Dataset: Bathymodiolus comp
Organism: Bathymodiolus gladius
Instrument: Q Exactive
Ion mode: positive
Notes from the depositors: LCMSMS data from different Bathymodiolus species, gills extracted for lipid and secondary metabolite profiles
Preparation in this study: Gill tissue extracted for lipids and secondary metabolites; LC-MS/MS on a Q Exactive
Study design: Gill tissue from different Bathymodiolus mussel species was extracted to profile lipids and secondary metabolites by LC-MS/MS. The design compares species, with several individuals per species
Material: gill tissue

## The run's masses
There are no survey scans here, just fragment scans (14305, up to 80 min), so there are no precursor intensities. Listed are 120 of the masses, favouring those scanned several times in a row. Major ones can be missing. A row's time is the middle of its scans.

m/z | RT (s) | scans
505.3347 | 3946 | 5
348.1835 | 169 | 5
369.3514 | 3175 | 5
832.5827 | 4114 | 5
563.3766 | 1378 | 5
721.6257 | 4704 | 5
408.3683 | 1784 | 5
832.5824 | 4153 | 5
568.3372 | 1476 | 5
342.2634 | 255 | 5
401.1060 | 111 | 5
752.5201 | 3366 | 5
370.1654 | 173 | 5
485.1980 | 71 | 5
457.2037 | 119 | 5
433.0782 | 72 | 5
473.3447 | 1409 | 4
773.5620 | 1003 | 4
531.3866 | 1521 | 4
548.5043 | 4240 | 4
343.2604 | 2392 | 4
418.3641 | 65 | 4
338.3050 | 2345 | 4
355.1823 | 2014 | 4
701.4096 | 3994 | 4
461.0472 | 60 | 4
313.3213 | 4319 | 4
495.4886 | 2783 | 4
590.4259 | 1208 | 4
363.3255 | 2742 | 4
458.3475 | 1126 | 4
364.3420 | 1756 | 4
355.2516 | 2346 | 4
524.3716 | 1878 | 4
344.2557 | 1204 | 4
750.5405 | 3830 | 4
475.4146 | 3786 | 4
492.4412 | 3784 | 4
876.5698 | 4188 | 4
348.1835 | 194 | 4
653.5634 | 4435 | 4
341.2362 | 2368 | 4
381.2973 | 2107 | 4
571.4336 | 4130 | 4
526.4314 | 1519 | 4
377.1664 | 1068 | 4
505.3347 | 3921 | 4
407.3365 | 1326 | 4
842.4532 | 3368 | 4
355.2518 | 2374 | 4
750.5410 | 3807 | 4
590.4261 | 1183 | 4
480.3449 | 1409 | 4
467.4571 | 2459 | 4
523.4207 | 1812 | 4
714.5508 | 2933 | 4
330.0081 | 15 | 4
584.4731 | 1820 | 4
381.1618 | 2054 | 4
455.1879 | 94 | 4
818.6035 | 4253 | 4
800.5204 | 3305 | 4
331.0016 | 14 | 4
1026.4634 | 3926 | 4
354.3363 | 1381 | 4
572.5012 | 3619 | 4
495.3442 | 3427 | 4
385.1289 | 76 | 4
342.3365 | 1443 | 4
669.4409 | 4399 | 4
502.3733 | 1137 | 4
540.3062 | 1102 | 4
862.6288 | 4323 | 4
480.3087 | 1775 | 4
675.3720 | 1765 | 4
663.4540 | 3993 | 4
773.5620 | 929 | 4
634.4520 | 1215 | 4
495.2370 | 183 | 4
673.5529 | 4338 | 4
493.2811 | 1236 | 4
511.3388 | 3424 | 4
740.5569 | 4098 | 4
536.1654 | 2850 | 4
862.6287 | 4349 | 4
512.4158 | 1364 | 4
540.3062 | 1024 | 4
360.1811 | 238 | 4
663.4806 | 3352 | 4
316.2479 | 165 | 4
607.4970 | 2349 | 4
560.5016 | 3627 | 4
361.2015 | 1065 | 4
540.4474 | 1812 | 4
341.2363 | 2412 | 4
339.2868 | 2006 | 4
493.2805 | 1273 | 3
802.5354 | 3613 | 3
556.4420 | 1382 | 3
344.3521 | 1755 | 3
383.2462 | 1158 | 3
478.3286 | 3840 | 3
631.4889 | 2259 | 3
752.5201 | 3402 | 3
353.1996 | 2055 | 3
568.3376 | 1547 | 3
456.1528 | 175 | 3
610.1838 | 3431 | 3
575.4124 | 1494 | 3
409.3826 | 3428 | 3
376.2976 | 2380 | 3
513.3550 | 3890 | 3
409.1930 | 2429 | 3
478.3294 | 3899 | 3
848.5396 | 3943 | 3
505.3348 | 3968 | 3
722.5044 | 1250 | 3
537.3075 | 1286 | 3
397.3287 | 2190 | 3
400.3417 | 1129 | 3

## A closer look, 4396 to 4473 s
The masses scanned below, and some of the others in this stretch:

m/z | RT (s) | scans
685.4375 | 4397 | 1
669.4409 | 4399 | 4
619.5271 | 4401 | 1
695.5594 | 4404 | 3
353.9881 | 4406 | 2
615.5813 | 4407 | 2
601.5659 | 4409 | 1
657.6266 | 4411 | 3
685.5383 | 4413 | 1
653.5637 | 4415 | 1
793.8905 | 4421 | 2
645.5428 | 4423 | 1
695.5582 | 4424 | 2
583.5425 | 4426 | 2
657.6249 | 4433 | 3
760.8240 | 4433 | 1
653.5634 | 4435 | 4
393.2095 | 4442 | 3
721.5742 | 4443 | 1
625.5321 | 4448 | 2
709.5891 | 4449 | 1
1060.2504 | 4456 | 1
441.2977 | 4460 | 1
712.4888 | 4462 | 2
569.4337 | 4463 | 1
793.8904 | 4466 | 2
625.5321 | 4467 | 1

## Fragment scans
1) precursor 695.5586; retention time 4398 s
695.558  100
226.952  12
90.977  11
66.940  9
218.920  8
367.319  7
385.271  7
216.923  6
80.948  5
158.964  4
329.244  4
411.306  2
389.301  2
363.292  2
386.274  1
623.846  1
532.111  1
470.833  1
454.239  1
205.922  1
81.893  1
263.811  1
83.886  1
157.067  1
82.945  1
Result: Likely inorganic or metal-containing ion. This scan alone may not settle the call. (p = 0.78)

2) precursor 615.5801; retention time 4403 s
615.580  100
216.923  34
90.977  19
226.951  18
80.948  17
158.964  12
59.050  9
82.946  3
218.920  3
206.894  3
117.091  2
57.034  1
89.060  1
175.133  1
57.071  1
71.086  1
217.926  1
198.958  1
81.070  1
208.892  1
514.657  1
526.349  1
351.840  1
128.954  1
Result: Likely inorganic or metal-containing ion. (p = 0.80)

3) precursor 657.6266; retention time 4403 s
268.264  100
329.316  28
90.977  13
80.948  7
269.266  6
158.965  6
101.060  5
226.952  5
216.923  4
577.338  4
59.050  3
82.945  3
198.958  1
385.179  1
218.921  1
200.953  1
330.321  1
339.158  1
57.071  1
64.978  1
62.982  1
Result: Tentative composition C38H81N4O4+. (p = 0.87).
Annotated peaks: m/z 101.060 C5H9O2+; m/z 268.264 C17H34NO+

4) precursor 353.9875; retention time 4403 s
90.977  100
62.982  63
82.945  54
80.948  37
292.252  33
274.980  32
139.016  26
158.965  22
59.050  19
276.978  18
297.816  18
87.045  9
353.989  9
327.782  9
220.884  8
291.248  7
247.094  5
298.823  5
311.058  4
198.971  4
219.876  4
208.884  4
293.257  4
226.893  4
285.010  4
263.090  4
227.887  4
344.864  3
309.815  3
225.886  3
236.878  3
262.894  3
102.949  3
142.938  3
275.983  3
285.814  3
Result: Likely inorganic or metal-containing ion. (p = 0.80)

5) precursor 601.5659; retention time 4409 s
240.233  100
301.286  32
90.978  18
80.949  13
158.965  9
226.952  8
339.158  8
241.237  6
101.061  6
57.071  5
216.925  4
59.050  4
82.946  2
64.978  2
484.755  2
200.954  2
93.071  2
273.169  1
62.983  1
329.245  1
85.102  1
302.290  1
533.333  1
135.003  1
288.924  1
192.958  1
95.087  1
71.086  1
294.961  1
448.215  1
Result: Tentative formulas, best first: C39H73N2O2+ 0.17.

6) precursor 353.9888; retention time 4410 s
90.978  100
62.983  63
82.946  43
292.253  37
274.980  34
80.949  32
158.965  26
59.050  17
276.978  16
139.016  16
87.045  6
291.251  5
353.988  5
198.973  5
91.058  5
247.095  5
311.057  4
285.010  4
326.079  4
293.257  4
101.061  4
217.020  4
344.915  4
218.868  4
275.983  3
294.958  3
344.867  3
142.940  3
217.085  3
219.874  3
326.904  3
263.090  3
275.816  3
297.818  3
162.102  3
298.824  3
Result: Likely inorganic or metal-containing ion. (p = 0.80)

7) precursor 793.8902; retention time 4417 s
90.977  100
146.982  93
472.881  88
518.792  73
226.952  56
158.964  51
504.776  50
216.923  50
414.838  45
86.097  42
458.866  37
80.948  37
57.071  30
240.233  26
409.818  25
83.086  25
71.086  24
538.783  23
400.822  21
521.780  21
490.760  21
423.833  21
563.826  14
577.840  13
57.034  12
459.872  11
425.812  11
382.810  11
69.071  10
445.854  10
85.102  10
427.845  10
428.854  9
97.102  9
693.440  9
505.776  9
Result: By mass alone: 97.102 C7H13+, 86.097 C5H12N+, 85.102 C6H13+, 83.086 C6H11+.

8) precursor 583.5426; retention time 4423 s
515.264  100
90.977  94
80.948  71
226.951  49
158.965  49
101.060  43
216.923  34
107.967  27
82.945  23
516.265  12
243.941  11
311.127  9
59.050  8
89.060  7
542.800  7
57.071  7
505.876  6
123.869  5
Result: Likely inorganic or metal-containing ion. (p = 0.80)

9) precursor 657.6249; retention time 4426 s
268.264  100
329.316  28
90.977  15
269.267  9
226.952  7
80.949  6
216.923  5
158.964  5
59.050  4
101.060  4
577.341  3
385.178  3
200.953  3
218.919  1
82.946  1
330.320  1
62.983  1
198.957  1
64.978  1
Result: Tentative composition C38H81N4O4+. (p = 0.87).
Annotated peaks: m/z 59.050 C3H7O+; m/z 101.060 C5H9O2+; m/z 268.264 C17H34NO+

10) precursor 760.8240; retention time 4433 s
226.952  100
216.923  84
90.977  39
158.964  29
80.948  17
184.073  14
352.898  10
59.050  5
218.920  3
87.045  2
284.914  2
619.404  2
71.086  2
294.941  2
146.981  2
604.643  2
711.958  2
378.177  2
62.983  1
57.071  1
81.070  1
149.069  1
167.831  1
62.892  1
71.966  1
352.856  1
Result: Likely salt cluster ion: C10H10O20ClNa12+. (p = 0.74)

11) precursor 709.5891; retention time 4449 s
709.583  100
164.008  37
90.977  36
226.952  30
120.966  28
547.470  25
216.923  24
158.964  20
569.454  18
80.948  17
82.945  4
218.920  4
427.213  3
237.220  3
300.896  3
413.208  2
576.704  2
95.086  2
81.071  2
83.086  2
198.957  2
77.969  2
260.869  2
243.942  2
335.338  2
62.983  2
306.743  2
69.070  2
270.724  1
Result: By mass alone: 95.086 C7H11+, 83.086 C6H11+.

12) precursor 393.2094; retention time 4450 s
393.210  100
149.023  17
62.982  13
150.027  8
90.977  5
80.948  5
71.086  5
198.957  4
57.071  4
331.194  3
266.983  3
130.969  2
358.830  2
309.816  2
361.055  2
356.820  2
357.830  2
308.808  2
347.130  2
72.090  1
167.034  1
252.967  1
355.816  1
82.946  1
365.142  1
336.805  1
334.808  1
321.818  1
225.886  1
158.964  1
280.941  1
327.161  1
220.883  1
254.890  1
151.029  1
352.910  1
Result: By mass alone: 149.023 C8H5O3+, 71.086 C5H11+.

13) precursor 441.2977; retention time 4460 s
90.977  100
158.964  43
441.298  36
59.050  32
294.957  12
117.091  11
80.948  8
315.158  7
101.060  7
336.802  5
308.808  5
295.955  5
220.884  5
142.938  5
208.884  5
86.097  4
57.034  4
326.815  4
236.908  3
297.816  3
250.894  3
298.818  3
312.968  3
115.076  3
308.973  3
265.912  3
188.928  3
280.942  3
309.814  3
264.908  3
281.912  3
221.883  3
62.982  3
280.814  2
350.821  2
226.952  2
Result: Tentative composition C26H42NaO4+. The call may need more than this one scan. Much of the strong signal is not assigned to this ion.

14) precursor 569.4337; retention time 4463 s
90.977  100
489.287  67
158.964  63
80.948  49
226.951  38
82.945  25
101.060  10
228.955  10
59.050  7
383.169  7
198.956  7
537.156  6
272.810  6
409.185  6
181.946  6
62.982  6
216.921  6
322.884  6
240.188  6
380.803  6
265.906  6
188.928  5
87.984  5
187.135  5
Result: By mass alone: 101.060 C5H9O2+, 59.050 C3H7O+.

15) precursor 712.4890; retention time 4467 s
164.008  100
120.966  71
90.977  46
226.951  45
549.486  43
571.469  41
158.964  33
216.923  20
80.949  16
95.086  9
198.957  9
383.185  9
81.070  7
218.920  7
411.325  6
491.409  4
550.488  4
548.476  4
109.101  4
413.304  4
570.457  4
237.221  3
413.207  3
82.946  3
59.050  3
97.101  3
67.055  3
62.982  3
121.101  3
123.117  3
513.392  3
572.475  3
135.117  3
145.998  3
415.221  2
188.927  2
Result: Ion C37H72NNaO8P+, likely [M+Na]+ of C37H72NO8P; structure open. Much of the strong signal is not assigned to this ion.

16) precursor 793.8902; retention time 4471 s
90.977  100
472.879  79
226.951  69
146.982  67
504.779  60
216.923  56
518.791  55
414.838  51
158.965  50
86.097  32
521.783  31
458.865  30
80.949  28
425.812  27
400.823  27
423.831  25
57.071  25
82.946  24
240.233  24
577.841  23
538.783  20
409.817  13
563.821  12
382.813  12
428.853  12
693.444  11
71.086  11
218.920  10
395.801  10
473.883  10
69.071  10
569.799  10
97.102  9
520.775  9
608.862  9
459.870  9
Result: By mass alone: 97.102 C7H13+, 86.097 C5H12N+, 71.086 C5H11+, 69.071 C5H9+.

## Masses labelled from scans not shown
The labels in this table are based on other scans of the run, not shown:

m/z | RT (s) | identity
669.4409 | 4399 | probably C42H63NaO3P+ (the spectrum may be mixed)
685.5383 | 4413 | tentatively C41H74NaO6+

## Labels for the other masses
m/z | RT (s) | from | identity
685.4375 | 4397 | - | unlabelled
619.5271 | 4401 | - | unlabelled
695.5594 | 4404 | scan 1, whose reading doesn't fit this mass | unlabelled
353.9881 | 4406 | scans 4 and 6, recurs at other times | probably an inorganic or metal-containing ion (perhaps background, or a peak's tail)
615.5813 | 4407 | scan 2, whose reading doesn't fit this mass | unlabelled
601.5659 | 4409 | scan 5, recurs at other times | unlabelled (perhaps background, or a peak's tail)
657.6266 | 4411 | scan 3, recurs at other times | tentatively C38H81N4O4+ (perhaps background, or a peak's tail)
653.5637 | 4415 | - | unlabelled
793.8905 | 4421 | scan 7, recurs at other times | unlabelled (perhaps background, or a peak's tail)
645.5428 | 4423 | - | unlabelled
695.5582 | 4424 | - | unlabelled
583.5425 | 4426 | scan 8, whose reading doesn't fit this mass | unlabelled
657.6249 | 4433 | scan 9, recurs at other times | tentatively C38H81N4O4+ (perhaps background, or a peak's tail)
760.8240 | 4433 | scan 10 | probably a salt cluster ion
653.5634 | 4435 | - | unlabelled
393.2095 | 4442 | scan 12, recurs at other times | unlabelled (perhaps background, or a peak's tail)
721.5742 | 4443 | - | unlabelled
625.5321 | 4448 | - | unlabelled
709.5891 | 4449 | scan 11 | unlabelled
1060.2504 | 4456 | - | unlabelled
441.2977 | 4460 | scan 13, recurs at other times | tentatively C26H42NaO4+ (the spectrum may be mixed) (perhaps background, or a peak's tail)
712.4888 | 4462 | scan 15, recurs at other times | probably C37H72NO8P [M+Na]+ (the spectrum may be mixed) (perhaps background, or a peak's tail)
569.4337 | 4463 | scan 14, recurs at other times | unlabelled (perhaps background, or a peak's tail)
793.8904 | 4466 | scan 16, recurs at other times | unlabelled (perhaps background, or a peak's tail)
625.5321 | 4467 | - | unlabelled